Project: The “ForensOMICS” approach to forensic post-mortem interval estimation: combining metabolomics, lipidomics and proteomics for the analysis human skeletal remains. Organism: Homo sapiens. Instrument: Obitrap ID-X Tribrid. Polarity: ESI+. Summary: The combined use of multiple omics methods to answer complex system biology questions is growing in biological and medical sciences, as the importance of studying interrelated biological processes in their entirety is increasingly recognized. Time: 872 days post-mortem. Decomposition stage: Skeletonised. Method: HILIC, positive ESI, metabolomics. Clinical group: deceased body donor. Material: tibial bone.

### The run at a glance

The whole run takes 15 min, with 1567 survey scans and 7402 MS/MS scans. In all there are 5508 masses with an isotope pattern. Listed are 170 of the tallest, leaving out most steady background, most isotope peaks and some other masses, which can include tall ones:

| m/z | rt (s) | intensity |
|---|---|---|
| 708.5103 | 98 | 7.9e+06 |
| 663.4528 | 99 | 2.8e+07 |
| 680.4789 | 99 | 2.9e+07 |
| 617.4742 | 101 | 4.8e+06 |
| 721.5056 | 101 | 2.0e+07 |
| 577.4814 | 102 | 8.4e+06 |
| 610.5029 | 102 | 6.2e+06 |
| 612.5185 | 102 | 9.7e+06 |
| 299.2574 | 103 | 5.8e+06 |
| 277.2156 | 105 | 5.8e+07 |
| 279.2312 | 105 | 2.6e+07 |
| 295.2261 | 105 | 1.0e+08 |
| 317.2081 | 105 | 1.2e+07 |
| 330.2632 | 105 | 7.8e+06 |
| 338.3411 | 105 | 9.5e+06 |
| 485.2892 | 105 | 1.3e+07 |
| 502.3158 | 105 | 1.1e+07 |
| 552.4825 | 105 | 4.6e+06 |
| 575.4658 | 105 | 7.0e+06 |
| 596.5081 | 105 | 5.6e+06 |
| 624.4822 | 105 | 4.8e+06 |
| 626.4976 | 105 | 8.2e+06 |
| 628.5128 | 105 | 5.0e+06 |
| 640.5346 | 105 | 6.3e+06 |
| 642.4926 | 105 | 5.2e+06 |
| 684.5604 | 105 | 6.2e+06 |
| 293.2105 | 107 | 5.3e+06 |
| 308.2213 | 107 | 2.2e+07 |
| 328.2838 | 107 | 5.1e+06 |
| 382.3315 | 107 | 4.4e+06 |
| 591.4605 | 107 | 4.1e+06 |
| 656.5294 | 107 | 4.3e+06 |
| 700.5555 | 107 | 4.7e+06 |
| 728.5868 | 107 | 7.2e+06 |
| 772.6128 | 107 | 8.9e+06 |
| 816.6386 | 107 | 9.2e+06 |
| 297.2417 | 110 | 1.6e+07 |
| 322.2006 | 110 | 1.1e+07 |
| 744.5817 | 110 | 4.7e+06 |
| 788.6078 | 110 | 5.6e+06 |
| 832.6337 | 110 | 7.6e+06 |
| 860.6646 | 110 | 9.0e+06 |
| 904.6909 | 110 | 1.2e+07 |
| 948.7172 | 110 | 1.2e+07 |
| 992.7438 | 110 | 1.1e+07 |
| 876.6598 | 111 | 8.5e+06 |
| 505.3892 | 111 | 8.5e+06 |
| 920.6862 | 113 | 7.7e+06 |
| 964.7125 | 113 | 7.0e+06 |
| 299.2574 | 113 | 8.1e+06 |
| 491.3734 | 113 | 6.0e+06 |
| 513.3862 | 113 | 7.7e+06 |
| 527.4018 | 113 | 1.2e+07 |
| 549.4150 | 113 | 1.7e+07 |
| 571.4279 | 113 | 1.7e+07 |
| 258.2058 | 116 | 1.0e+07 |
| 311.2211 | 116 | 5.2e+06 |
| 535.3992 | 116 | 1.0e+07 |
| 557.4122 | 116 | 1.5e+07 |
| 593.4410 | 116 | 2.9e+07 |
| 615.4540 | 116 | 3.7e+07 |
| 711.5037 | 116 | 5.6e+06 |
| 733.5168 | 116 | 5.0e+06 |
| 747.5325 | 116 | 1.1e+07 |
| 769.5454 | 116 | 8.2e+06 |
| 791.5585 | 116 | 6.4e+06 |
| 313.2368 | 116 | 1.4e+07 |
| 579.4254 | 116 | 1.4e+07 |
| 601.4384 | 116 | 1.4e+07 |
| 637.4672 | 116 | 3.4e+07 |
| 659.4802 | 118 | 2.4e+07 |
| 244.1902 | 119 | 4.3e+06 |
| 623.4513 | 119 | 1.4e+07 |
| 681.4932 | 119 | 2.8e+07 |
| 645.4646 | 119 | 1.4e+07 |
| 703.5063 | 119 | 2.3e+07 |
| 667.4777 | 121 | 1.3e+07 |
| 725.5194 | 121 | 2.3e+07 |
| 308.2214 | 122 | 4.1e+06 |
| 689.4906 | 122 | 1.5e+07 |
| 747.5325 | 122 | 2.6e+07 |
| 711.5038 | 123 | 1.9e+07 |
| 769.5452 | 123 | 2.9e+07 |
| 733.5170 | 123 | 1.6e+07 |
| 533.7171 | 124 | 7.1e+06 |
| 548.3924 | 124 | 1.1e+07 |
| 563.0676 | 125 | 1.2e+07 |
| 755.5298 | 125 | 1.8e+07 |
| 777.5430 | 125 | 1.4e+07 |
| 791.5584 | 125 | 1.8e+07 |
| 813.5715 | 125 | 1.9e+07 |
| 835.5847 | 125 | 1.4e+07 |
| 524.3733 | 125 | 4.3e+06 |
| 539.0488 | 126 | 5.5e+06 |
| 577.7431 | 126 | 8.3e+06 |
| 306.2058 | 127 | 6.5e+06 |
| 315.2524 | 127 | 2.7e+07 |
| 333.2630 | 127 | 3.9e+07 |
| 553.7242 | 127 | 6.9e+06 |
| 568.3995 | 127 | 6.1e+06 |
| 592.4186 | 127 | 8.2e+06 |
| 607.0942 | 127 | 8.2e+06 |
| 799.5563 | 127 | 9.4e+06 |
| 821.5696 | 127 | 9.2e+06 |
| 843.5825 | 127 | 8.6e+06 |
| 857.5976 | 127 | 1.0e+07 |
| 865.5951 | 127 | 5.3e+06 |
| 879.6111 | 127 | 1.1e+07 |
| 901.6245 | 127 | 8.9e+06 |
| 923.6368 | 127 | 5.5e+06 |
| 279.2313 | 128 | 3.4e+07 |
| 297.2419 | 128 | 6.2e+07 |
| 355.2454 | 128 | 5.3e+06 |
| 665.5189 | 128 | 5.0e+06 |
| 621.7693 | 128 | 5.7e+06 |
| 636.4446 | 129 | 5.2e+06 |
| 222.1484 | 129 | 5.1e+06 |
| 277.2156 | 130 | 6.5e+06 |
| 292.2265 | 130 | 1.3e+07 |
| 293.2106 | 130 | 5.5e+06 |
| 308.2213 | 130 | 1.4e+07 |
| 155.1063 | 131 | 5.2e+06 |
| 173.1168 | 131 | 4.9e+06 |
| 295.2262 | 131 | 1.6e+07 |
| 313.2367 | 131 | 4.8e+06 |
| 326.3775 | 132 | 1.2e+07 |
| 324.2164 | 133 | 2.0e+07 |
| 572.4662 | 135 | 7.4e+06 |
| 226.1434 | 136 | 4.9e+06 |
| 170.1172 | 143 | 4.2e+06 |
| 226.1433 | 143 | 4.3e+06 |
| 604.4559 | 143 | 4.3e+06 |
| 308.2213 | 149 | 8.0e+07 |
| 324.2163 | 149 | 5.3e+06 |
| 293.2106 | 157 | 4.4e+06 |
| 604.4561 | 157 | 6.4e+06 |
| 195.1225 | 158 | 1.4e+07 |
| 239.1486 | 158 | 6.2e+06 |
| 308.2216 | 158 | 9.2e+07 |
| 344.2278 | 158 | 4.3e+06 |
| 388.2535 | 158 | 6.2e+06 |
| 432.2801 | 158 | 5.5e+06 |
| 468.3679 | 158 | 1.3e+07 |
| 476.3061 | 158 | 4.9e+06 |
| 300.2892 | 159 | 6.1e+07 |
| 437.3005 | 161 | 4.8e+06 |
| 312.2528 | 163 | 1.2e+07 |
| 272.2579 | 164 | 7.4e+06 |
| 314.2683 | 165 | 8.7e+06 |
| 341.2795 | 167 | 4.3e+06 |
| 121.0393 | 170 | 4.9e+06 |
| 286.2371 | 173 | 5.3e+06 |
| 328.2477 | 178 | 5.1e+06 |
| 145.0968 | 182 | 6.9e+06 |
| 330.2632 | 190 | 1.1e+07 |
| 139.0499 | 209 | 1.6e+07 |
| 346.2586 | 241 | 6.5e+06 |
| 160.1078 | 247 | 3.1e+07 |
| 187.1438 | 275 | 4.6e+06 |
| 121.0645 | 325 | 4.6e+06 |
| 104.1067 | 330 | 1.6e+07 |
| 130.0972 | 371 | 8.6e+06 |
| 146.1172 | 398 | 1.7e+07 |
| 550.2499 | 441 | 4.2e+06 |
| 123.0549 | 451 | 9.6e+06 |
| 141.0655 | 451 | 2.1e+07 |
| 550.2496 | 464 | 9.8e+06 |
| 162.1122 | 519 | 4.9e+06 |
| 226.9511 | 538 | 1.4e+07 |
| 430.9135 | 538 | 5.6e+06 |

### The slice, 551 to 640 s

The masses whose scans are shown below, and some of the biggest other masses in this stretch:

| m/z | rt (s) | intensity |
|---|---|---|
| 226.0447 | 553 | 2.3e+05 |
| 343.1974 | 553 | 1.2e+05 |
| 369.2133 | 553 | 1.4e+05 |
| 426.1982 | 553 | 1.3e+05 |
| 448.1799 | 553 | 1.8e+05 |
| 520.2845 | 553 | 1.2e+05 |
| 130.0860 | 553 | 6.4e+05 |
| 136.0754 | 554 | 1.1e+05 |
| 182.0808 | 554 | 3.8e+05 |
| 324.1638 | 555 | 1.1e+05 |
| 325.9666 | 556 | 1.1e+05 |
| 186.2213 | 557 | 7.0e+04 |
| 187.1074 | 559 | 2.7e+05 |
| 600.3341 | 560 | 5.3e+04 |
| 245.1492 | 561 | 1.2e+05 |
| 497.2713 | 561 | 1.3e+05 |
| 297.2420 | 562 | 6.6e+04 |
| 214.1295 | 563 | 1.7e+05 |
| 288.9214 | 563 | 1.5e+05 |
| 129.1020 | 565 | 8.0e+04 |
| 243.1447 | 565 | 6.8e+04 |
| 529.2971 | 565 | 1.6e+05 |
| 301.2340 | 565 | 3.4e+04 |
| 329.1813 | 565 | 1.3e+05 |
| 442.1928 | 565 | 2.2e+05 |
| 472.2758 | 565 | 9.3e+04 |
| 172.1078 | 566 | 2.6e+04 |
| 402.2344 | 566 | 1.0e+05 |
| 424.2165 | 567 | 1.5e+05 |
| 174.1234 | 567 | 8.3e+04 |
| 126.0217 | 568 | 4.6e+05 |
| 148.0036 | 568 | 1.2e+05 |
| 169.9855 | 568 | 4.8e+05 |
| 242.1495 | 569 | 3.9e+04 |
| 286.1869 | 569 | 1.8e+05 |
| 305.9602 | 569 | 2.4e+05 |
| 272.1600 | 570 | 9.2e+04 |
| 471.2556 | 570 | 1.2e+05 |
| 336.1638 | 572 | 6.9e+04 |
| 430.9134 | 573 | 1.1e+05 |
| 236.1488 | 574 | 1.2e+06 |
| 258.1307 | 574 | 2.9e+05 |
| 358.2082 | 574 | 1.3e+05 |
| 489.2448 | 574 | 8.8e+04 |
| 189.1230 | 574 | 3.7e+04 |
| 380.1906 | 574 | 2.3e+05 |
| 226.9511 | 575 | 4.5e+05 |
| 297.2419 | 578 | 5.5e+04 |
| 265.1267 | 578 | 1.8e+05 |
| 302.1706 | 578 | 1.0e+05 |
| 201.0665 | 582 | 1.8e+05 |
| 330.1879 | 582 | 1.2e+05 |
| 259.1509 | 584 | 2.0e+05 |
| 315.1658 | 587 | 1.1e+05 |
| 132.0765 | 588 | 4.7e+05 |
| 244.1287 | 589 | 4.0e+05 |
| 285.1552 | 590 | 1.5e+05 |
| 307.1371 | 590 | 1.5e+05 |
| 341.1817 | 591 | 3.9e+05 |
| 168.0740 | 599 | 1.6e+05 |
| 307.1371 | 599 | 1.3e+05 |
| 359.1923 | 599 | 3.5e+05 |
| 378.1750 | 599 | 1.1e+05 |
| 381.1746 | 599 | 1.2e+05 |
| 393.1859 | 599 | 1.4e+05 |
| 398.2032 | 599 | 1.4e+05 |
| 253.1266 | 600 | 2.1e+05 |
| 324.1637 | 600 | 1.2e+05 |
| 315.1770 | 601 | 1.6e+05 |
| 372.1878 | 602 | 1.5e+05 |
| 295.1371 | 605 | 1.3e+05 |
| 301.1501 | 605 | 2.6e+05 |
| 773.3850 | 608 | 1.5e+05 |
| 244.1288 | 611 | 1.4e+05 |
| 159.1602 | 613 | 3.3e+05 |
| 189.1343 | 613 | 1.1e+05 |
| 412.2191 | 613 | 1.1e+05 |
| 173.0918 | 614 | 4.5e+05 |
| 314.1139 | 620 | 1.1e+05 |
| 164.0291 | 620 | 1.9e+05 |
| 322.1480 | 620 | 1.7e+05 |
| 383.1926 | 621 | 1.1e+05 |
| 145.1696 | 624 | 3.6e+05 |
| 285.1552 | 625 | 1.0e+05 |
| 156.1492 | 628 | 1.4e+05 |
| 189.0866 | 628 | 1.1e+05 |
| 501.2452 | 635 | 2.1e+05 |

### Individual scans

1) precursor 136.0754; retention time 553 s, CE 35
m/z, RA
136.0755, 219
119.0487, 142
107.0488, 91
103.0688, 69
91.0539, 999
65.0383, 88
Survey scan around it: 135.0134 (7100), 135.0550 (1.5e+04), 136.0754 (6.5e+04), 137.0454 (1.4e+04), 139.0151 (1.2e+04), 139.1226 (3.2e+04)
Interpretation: Ion formula C8H10NO+; adduct and structure open. Possibly formed in the source. (p = 1.00).
Peak assignments:
65.0383 = C5H5+ (C3H5NO lost)
91.0539 = C7H7+ (CH3NO lost)
107.0488 = C7H7O+ (CH3N lost)
119.0487 = C8H7O+ (NH3 lost)
136.0755 = C8H10NO+ precursor

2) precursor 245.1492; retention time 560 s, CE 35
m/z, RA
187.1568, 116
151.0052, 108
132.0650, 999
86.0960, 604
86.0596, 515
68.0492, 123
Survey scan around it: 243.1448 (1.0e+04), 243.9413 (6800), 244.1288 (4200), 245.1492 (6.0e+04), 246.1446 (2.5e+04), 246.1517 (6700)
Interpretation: Ion formula C11H21N2O4+; adduct and structure open. (p = 1.00).
Peak assignments:
68.0492 = C4H6N+
86.0596 = C4H8NO+
86.0960 = C5H12N+
132.0650 = C5H10NO3+

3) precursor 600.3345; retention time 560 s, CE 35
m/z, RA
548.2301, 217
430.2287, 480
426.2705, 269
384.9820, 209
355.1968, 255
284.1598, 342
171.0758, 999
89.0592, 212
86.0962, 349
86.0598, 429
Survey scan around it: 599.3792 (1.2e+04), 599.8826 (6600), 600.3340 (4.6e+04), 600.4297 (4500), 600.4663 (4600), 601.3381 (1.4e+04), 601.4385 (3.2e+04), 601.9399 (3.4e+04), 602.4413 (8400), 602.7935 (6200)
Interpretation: No annotation.

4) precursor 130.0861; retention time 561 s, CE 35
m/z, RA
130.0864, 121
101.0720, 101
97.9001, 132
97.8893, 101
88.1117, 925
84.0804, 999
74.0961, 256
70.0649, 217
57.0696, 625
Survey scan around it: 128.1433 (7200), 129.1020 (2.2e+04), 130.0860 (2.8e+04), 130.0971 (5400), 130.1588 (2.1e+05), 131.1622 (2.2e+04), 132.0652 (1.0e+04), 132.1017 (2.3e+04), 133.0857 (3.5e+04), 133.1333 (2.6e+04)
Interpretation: C6H12NO2+; most likely C6H11NO2 as [M+H]+. No structure assigned. (p = 0.97).
Structure candidates for C6H11NO2 [M+H]+, most likely first:
Pipecolic acid, O=C(O)C1CCCCN1 (0.17)
cycloleucine, NC1(C(=O)O)CCCC1 (0.04)
2-iminohexanoic acid, CCCCC(=N)C(=O)O (0.04)
4-Methyl-2-pyroolidine carboxylic acid, CC1CNC(C(=O)O)C1 (0.03)
other (0.72)
Peak assignments:
57.0696 = C4H9+ (C2H3NO2 lost)
70.0649 = C4H8N+ (C2H4O2 lost)
74.0961 = C4H12N+ (C2O2 lost)
84.0804 = C5H10N+ (CH2O2 lost)
130.0864 = C6H12NO2+ precursor

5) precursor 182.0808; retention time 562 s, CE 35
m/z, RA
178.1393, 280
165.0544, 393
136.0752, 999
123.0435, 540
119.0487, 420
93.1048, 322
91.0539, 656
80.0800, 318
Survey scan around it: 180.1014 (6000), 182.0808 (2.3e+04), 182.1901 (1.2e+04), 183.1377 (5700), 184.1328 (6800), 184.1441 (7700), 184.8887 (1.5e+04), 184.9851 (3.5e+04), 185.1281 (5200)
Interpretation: C9H11NO3, [M+H]+: Tyrosine or an isomer (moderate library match). NC(Cc1ccc(O)cc1)C(=O)O.
Peak assignments:
91.0539 = C7H7+ (C2H5NO3 lost)
119.0487 = C8H7O+ (CH5NO2 lost)
123.0435 = C7H7O2+ (C2H5NO lost)
136.0752 = C8H10NO+ (CH2O2 lost)
165.0544 = C9H9O3+ (NH3 lost)

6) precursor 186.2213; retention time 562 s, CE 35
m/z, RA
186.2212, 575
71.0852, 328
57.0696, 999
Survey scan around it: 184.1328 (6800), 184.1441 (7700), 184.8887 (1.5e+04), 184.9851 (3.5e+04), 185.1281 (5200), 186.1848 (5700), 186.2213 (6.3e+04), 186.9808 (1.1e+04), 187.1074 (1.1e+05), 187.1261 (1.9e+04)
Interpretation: Ion formula C12H28N+; adduct and structure open. (p = 1.00).
Peak assignments:
57.0696 = C4H9+
71.0852 = C5H11+
186.2212 = C12H28N+ precursor

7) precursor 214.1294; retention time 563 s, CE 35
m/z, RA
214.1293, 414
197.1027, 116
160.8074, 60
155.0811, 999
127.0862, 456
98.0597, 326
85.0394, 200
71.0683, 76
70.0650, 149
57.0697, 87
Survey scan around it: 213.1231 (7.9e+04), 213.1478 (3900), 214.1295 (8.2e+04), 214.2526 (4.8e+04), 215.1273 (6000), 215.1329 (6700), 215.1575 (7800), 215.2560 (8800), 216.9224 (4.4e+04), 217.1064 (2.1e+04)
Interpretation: C8H16N5O2+; most likely C8H15N5O2 as [M+H]+. No structure assigned. (p = 0.99). Likely class: Carboxylic acids and derivatives.
Structure candidates for C8H15N5O2 [M+H]+, most likely first:
2-[3-[(2S)-3,6-dioxopiperazin-2-yl]propyl]guanidine, NC(N)=NCCCC1NC(=O)CNC1=O (0.46)
other (0.54)
Peak assignments:
57.0697 = C4H9+
70.0650 = C4H8N+
85.0394 = C3H5N2O+
98.0597 = C5H8NO+
127.0862 = C6H11N2O+ (C2H5N3O lost)
155.0811 = C7H11N2O2+ (CH5N3 lost)
197.1027 = C8H13N4O2+ (NH3 lost)
214.1293 = C8H16N5O2+ precursor

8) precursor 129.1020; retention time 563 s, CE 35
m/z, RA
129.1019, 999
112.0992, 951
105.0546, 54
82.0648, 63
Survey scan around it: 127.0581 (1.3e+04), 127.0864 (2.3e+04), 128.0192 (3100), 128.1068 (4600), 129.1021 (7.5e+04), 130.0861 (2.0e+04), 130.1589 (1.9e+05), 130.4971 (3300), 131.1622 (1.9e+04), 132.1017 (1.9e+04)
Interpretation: Ion formula C6H13N2O+; adduct and structure open. Possibly formed in the source. (p = 0.98).
Peak assignments:
82.0648 = C5H8N+ (CH5NO lost)
129.1019 = C6H13N2O+ precursor

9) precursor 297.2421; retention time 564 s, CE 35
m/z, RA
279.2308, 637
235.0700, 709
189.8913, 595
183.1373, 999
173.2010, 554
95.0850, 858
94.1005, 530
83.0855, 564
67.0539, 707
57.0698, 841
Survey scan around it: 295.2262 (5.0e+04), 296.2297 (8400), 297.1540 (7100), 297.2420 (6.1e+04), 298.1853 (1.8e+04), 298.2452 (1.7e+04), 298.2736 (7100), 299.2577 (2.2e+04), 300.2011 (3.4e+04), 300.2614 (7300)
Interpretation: Ion formula C18H33O3+; adduct and structure open. (p = 0.97).
Peak assignments:
57.0698 = C4H9+
67.0539 = C5H7+
83.0855 = C6H11+
95.0850 = C7H11+
183.1373 = C11H19O2+
279.2308 = C18H31O2+ (H2O lost)

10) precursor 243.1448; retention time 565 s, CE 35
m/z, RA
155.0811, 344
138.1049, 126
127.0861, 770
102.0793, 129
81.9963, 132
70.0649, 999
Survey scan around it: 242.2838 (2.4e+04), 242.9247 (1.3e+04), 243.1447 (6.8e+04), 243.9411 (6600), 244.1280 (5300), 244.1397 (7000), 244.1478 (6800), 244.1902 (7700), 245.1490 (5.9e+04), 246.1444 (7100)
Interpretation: C10H19N4O3+; most likely C10H18N4O3 as [M+H]+. No structure assigned. (p = 0.98).
Structure candidates for C10H18N4O3 [M+H]+, most likely first:
CC(NC(=O)C1CCCN1C(=O)CN)C(N)=O (in silico) (0.23)
other (0.77)
Peak assignments:
70.0649 = C4H8N+
127.0861 = C6H11N2O+
155.0811 = C7H11N2O2+ (C3H8N2O lost)

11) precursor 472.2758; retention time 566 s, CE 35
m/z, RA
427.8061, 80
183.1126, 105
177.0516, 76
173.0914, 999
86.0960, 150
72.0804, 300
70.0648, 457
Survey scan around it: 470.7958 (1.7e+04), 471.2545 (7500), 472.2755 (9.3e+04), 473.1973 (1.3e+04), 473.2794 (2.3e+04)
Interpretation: C21H38N5O7+; most likely C21H37N5O7 as [M+H]+. No structure assigned. (p = 0.98).
Structure candidates for C21H37N5O7 [M+H]+, most likely first:
CC(C)C(NC(=O)C(N)C(C)O)C(=O)NC(C(=O)N1CCCC1C(=O)NCC(=O)O)C(C)C (0.06)
CC(C)C(N)C(=O)NC(C(=O)NC(C(=O)N1CCCC1C(=O)NCC(=O)O)C(C)C)C(C)O (in silico) (0.05)
CCC(C)C(N)C(=O)NC(CO)C(=O)NC(C(=O)N1CCCC1C(=O)NCC(=O)O)C(C)C (in silico) (0.04)
other (0.85)
Peak assignments:
70.0648 = C4H8N+
72.0804 = C4H10N+
86.0960 = C5H12N+
173.0914 = C7H13N2O3+
183.1126 = C9H15N2O2+

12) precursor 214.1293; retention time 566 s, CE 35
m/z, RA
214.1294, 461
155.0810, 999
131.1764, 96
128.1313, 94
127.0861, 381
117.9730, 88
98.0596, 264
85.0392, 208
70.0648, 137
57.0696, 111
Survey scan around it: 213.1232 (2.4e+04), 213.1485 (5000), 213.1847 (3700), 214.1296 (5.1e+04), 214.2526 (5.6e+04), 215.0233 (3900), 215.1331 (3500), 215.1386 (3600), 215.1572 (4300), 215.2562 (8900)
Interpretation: C8H16N5O2+; most likely C8H15N5O2 as [M+H]+. No structure assigned. (p = 0.96). Likely class: Carboxylic acids and derivatives.
Structure candidates for C8H15N5O2 [M+H]+, most likely first:
2-[3-[(2S)-3,6-dioxopiperazin-2-yl]propyl]guanidine, NC(N)=NCCCC1NC(=O)CNC1=O (0.46)
other (0.54)
Peak assignments:
57.0696 = C4H9+
70.0648 = C4H8N+
85.0392 = C3H5N2O+
98.0596 = C5H8NO+
127.0861 = C6H11N2O+ (C2H5N3O lost)
155.0810 = C7H11N2O2+ (CH5N3 lost)
214.1294 = C8H16N5O2+ precursor

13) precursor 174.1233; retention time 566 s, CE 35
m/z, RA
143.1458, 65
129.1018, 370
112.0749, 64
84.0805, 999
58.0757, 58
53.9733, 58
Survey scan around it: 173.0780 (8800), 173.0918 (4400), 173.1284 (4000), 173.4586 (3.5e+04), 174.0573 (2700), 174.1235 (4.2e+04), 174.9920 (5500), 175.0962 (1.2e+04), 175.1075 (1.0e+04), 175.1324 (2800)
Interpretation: C7H16N3O2+; most likely C7H15N3O2 as [M+H]+. No structure assigned. (p = 0.97). Likely class: Carboxylic acids and derivatives.
Peak assignments:
84.0805 = C5H10N+ (C2H6N2O2 lost)
112.0749 = C6H10NO+ (CH6N2O lost)
129.1018 = C6H13N2O+ (CH3NO lost)

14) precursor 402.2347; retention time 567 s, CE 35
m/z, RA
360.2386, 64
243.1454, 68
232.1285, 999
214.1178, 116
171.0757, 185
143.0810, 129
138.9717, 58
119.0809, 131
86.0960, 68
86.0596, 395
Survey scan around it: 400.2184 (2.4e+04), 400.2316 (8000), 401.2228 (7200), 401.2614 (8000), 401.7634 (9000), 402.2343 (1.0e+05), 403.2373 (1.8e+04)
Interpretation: No confident match or formula.

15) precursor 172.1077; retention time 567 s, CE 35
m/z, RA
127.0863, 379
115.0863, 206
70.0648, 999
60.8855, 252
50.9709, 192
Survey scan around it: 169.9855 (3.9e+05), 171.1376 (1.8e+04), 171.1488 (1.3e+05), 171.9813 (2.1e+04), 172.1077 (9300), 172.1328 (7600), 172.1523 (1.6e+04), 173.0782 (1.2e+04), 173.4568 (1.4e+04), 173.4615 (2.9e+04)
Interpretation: C7H14N3O2+; most likely C7H13N3O2 as [M+H]+. No structure assigned. (p = 0.90). Likely class: Carboxylic acids and derivatives.
Structure candidates for C7H13N3O2 [M+H]+, most likely first:
1-(2-aminoacetyl)pyrrolidine-2-carboxamide, NCC(=O)N1CCCC1C(N)=O (0.37)
8-amino-[1,4]diazonane-2,5-dione, NC1CCCNC(=O)CNC1=O (0.21)
N-(2-amino-2-oxoethyl)pyrrolidine-2-carboxamide, NC(=O)CNC(=O)C1CCCN1 (0.10)
other (0.32)
Peak assignments:
70.0648 = C4H8N+
115.0863 = C5H11N2O+ (C2H3NO lost)
127.0863 = C6H11N2O+ (CH3NO lost)

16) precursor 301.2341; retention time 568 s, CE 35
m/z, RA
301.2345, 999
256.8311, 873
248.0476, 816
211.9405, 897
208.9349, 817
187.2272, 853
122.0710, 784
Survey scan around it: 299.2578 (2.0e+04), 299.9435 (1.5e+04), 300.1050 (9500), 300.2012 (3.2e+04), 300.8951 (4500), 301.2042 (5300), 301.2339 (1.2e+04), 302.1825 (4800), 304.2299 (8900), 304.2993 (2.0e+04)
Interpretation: Ion formula C13H29N6O2+; adduct and structure open. A better scan would help confirm this. Much of the strong signal is not assigned to this ion.

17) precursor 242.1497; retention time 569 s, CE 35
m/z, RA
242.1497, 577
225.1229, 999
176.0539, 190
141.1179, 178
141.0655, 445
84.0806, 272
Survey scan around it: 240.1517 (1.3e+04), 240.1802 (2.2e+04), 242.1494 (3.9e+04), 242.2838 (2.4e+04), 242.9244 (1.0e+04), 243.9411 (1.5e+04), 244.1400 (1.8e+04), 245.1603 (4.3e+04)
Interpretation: Best ion formula, uncertain: C11H20N3O3+. (p = 0.62).
Peak assignments:
84.0806 = C5H10N+
141.0655 = C6H9N2O2+
225.1229 = C11H17N2O3+ (NH3 lost)
242.1497 = C11H20N3O3+ precursor

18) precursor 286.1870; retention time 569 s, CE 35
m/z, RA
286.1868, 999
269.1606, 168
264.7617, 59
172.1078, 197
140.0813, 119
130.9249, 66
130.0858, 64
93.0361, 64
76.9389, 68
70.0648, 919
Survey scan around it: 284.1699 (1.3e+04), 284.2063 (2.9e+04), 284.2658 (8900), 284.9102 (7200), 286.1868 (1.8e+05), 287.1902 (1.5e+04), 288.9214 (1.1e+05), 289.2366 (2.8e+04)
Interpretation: C12H24N5O3+; most likely C12H23N5O3 as [M+H]+. No structure assigned. (p = 0.97). Likely class: Carboxylic acids and derivatives.
Peak assignments:
70.0648 = C4H8N+
130.0858 = C6H12NO2+
140.0813 = C6H10N3O+
172.1078 = C7H14N3O2+
269.1606 = C12H21N4O3+ (NH3 lost)
286.1868 = C12H24N5O3+ precursor

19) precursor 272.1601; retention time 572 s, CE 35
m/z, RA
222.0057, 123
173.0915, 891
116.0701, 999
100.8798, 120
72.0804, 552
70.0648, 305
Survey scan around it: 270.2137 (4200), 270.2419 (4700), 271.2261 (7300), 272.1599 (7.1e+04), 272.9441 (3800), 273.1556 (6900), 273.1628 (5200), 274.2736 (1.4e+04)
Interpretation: C12H22N3O4+; most likely C12H21N3O4 as [M+H]+. No structure assigned. (p = 0.94).
Structure candidates for C12H21N3O4 [M+H]+, most likely first:
Val-Gly-Pro, CC(C)C(N)C(=O)NCC(=O)N1CCCC1C(=O)O (0.17)
Gly-Val-Pro, CC(C)C(NC(=O)CN)C(=O)N1CCCC1C(=O)O (0.07)
other (0.76)
Peak assignments:
70.0648 = C4H8N+
72.0804 = C4H10N+
116.0701 = C5H10NO2+
173.0915 = C7H13N2O3+ (C5H9NO lost)

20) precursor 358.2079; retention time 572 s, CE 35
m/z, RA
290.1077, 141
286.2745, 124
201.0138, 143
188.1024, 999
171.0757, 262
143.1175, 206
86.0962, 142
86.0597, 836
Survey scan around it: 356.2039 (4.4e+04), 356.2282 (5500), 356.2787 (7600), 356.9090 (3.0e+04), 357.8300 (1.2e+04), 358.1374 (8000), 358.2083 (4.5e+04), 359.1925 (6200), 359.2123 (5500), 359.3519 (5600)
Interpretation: C15H28N5O5+; most likely C15H27N5O5 as [M+H]+. No structure assigned. (p = 0.98). Likely class: Carboxylic acids and derivatives.
Structure candidates for C15H27N5O5 [M+H]+, most likely first:
CC(C)CC(NC(=O)CN)C(=O)N1CC(O)CC1C(=O)NCC(N)=O (in silico) (0.13)
other (0.87)
Peak assignments:
86.0597 = C4H8NO+
86.0962 = C5H12N+
143.1175 = C7H15N2O+
171.0757 = C7H11N2O3+
188.1024 = C7H14N3O3+

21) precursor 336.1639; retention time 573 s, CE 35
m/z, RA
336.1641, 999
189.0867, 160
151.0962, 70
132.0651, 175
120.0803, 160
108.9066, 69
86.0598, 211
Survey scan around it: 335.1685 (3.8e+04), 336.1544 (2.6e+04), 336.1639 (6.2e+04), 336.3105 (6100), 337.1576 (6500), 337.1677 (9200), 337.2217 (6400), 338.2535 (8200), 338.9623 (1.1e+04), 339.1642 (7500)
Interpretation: C13H23N5NaO4+; most likely C13H23N5O4 as [M+Na]+. No structure assigned. Another ion of the same compound would help confirm this. (p = 0.92).
Peak assignments:
86.0598 = C4H8NO+
120.0803 = C8H10N+
132.0651 = C5H10NO3+
151.0962 = C6H15O4+
189.0867 = C7H13N2O4+
336.1641 = C13H23N5NaO4+ precursor

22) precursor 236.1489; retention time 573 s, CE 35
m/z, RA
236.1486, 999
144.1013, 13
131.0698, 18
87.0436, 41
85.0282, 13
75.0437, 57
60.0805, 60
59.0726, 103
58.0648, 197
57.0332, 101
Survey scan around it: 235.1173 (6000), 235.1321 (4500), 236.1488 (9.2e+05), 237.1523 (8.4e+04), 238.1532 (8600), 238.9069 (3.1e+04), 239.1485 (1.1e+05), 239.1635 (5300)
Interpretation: Ion formula C10H22NO5+; adduct and structure open. (p = 0.99). Likely class: Carboxylic acids and derivatives.
Peak assignments:
57.0332 = C3H5O+
58.0648 = C3H8N+
60.0805 = C3H10N+
75.0437 = C3H7O2+
85.0282 = C4H5O2+
87.0436 = C4H7O2+
131.0698 = C6H11O3+
144.1013 = C7H14NO2+ (C3H8O3 lost)
236.1486 = C10H22NO5+ precursor

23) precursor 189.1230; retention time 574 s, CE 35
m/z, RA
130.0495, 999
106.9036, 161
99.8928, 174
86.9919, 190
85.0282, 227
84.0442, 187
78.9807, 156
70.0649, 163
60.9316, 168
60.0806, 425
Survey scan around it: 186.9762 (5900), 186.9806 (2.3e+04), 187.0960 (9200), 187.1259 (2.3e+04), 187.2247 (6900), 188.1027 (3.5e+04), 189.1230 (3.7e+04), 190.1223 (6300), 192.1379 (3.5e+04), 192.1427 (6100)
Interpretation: Ion formula C8H17N2O3+; adduct and structure open. (p = 1.00).
Structure candidates for C8H16N2O3 [M+H]+, most likely first:
DIBOA tetrahexose, C[N+](C)(C)C(CCC(N)=O)C(=O)[O-] (0.23)
(3-carboxy-2-formamidopropyl)-trimethylazanium, C[N+](C)(C)CC(CC(=O)[O-])NC=O (0.04)
other (0.73)
Peak assignments:
60.0806 = C3H10N+
70.0649 = C4H8N+
84.0442 = C4H6NO+
85.0282 = C4H5O2+
130.0495 = C5H8NO3+ (C3H9N lost)

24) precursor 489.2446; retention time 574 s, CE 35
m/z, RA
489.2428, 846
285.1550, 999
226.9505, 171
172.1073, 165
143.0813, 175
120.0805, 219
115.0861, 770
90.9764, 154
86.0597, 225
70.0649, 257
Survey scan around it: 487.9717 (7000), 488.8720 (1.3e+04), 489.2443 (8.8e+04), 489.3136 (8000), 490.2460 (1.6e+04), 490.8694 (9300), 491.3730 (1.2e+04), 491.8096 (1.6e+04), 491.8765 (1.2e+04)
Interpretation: No annotation.

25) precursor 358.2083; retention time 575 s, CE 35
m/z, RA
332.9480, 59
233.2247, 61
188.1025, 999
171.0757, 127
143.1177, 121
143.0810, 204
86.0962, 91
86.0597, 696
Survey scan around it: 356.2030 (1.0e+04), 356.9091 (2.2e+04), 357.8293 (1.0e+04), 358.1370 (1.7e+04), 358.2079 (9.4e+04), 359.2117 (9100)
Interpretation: C15H28N5O5+; most likely C15H27N5O5 as [M+H]+. No structure assigned. (p = 1.00). Likely class: Carboxylic acids and derivatives.
Structure candidates for C15H27N5O5 [M+H]+, most likely first:
CC(C)CC(NC(=O)CN)C(=O)N1CC(O)CC1C(=O)NCC(N)=O (in silico) (0.13)
other (0.87)
Peak assignments:
86.0597 = C4H8NO+
86.0962 = C5H12N+
143.0810 = C6H11N2O2+
143.1177 = C7H15N2O+
171.0757 = C7H11N2O3+
188.1025 = C7H14N3O3+

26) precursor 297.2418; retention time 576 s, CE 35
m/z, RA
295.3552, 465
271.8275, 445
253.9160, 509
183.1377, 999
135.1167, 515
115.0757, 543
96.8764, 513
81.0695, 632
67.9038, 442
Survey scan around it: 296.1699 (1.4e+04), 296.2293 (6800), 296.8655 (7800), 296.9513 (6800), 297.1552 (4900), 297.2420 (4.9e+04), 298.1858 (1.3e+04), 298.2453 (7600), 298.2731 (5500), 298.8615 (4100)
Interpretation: Ion formula C18H33O3+; adduct and structure open. (p = 0.99).
Peak assignments:
81.0695 = C6H9+
115.0757 = C6H11O2+
135.1167 = C10H15+
183.1377 = C11H19O2+

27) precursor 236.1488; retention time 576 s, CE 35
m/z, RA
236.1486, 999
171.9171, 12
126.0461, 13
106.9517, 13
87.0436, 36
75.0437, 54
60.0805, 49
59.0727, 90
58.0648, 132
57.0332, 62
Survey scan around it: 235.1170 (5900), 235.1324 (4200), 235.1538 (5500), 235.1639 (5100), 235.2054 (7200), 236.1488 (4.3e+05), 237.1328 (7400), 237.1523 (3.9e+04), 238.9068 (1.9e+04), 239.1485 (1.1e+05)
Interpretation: Ion formula C10H22NO5+; adduct and structure open. (p = 0.99).
Peak assignments:
57.0332 = C3H5O+
58.0648 = C3H8N+
60.0805 = C3H10N+
75.0437 = C3H7O2+
87.0436 = C4H7O2+
236.1486 = C10H22NO5+ precursor

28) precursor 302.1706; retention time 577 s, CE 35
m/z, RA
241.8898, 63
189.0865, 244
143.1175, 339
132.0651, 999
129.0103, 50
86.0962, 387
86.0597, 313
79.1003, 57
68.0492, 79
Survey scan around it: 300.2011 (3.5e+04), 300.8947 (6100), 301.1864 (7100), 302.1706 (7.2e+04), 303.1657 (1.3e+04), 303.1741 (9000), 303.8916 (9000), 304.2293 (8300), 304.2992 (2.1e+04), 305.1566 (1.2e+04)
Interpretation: C13H24N3O5+; most likely C13H23N3O5 as [M+H]+. No structure assigned. (p = 0.97). Likely class: Carboxylic acids and derivatives.
Structure candidates for C13H23N3O5 [M+H]+, most likely first:
CCC(C)C(N)C(=O)NCC(=O)N1CC(O)CC1C(=O)O (in silico) (0.07)
CC(C)CC(N)C(=O)NCC(=O)N1CC(O)CC1C(=O)O (in silico) (0.07)
other (0.86)
Peak assignments:
68.0492 = C4H6N+
86.0597 = C4H8NO+
86.0962 = C5H12N+
132.0651 = C5H10NO3+
143.1175 = C7H15N2O+
189.0865 = C7H13N2O4+

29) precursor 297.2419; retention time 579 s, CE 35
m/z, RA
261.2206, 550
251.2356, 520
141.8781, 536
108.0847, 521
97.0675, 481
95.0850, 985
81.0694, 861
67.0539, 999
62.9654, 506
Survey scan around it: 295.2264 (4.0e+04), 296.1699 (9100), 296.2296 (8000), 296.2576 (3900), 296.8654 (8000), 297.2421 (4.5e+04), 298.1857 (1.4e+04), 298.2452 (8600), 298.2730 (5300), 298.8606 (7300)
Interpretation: Ion formula C18H33O3+; adduct and structure open. (p = 0.98).
Peak assignments:
67.0539 = C5H7+
81.0694 = C6H9+
95.0850 = C7H11+
251.2356 = C17H31O+ (CH2O2 lost)
261.2206 = C18H29O+ (2 H2O lost)

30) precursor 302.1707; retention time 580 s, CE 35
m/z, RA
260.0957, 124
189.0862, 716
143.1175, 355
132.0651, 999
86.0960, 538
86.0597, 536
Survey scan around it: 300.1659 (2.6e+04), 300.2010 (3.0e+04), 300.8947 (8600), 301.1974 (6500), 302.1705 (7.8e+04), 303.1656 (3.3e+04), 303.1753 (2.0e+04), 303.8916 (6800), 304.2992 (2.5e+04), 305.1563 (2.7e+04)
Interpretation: C13H24N3O5+; most likely C13H23N3O5 as [M+H]+. No structure assigned. (p = 0.98).
Structure candidates for C13H23N3O5 [M+H]+, most likely first:
CCC(C)C(N)C(=O)NCC(=O)N1CC(O)CC1C(=O)O (in silico) (0.07)
CC(C)CC(N)C(=O)NCC(=O)N1CC(O)CC1C(=O)O (in silico) (0.07)
other (0.86)
Peak assignments:
86.0597 = C4H8NO+
86.0960 = C5H12N+
132.0651 = C5H10NO3+
143.1175 = C7H15N2O+
189.0862 = C7H13N2O4+

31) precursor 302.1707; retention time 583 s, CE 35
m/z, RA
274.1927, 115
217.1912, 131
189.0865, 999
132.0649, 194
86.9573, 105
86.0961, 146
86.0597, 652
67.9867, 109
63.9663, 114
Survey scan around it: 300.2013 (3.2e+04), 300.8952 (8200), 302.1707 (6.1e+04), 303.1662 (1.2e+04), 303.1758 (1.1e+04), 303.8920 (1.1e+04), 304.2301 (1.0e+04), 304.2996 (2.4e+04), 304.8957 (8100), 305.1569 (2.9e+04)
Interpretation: C13H24N3O5+; most likely C13H23N3O5 as [M+H]+. No structure assigned. (p = 0.96). Likely class: Carboxylic acids and derivatives.
Structure candidates for C13H23N3O5 [M+H]+, most likely first:
CC(C)CC(N)C(=O)N1CC(O)CC1C(=O)NCC(=O)O (in silico) (0.09)
CCC(C)C(N)C(=O)N1CC(O)CC1C(=O)NCC(=O)O (in silico) (0.06)
other (0.85)
Peak assignments:
86.0597 = C4H8NO+
86.0961 = C5H12N+
132.0649 = C5H10NO3+
189.0865 = C7H13N2O4+

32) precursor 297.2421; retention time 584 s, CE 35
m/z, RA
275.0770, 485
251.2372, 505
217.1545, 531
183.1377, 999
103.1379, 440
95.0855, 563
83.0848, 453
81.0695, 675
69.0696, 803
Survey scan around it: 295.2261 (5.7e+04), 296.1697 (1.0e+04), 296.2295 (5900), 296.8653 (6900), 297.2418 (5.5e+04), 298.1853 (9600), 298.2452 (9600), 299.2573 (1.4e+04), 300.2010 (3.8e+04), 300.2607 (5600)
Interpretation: Ion formula C18H33O3+; adduct and structure open. (p = 0.98).
Structure candidates for C18H32O3 [M+H]+, most likely first:
18,18-dimethyl-1,8-dioxacyclooctadec-4-en-9-one, CC1(C)CCCCCCCCC(=O)OCCC=CCCO1 (0.12)
other (0.88)
Peak assignments:
69.0696 = C5H9+
81.0695 = C6H9+
83.0848 = C6H11+
95.0855 = C7H11+
183.1377 = C11H19O2+

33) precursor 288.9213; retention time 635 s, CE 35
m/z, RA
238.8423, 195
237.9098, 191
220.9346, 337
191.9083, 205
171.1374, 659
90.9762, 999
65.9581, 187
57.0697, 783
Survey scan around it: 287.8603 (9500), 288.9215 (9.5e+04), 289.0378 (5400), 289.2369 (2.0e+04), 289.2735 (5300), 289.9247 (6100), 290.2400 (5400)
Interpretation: Unknown.

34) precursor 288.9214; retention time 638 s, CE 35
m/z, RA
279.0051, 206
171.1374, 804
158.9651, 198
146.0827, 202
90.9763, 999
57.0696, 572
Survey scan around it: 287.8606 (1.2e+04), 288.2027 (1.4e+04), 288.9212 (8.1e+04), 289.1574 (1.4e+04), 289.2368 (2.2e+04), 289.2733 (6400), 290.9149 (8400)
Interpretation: Unassigned.

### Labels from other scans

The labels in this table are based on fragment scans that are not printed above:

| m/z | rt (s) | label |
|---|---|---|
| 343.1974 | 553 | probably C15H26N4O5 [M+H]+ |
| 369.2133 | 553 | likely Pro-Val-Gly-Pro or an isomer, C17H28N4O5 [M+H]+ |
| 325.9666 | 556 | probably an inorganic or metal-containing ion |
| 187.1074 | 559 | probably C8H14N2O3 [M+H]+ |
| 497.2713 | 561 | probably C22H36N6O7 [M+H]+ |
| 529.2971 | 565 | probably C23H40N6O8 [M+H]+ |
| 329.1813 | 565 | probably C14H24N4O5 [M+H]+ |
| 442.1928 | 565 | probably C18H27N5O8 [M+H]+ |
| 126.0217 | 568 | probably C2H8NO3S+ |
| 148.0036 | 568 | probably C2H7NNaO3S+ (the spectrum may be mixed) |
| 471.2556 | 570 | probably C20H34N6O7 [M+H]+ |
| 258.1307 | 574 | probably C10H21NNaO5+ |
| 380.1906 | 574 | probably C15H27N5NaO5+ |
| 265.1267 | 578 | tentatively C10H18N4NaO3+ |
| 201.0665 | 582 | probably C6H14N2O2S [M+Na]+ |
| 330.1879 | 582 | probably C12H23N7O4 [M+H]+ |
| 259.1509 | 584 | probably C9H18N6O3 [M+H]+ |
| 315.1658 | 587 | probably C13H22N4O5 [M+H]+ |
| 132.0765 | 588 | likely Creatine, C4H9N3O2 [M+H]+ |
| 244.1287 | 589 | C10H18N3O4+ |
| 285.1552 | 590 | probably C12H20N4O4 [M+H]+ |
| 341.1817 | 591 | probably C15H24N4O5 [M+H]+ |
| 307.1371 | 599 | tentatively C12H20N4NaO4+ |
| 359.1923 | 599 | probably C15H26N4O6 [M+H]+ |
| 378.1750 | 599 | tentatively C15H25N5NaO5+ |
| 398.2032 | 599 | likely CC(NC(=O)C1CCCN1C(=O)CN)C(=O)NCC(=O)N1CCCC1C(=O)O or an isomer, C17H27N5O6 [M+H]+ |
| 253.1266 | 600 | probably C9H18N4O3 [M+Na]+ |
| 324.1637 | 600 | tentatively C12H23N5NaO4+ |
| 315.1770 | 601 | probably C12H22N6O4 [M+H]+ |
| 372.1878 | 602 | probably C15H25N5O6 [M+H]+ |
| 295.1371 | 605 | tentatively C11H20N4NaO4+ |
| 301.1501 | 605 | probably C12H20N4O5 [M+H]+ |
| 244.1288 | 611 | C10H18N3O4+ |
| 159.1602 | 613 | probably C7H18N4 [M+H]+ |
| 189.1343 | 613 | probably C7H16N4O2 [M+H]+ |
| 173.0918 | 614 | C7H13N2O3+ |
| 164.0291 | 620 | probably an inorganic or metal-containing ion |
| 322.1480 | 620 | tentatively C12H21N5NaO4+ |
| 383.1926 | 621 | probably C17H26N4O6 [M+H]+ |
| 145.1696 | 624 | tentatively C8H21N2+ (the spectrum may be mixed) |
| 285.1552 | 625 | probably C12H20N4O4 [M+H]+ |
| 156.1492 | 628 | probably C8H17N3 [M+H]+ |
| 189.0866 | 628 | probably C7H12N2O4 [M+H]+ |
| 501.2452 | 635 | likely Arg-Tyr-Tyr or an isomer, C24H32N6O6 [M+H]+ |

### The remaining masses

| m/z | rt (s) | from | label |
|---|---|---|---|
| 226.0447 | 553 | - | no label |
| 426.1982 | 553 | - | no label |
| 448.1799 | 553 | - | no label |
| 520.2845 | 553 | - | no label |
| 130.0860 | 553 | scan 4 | probably C6H11NO2 [M+H]+ |
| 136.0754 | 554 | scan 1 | C8H10NO+ |
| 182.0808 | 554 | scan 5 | tentatively Tyrosine or an isomer, C9H11NO3 [M+H]+ |
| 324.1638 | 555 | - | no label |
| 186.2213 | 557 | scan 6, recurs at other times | C12H28N+ (perhaps background, or a peak's tail) |
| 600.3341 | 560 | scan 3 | no label |
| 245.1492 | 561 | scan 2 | C11H21N2O4+ |
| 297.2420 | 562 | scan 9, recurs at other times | C18H33O3+ (perhaps background, or a peak's tail) |
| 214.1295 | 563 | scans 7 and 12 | probably C8H15N5O2 [M+H]+ |
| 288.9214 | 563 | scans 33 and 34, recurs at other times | no label (perhaps background, or a peak's tail) |
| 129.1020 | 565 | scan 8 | C6H13N2O+ |
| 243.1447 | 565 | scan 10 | probably C10H18N4O3 [M+H]+ |
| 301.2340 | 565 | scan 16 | probably C13H29N6O2+ (the spectrum may be mixed) |
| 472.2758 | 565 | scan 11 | probably C21H37N5O7 [M+H]+ |
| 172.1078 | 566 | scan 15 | probably C7H13N3O2 [M+H]+ |
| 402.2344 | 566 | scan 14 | no label |
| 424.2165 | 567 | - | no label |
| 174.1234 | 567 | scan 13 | probably C7H15N3O2 [M+H]+ |
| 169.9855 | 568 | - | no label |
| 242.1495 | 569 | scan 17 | tentatively C11H20N3O3+ |
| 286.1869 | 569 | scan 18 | probably C12H23N5O3 [M+H]+ |
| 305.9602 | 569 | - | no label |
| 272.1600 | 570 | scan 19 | probably C12H21N3O4 [M+H]+ |
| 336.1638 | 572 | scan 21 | probably C13H23N5O4 [M+Na]+ |
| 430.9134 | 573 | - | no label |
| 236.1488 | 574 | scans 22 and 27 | C10H22NO5+ |
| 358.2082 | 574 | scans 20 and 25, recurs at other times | probably C15H27N5O5 [M+H]+ (perhaps background, or a peak's tail) |
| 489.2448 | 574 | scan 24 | no label |
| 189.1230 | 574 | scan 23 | C8H17N2O3+ |
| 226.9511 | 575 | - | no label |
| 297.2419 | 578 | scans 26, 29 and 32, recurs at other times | C18H33O3+ (perhaps background, or a peak's tail) |
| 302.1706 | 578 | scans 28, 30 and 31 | probably C13H23N3O5 [M+H]+ |
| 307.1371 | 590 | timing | probably [M+Na]+ of the molecule that gives 285.1552 (C12H20N4O4) |
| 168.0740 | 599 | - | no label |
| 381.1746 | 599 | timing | probably [M+Na]+ of the molecule that gives 359.1923 (C15H26N4O6) |
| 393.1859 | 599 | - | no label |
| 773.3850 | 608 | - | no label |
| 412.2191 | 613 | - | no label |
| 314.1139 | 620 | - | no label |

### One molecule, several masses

- At 590 s, 2 masses probably come from one molecule, C12H20N4O4: 285.1552 [M+H]+ and 307.1371 [M+Na]+.
- At 599 s, 2 masses probably come from one molecule, C15H26N4O6: 359.1923 [M+H]+ and 381.1746 [M+Na]+.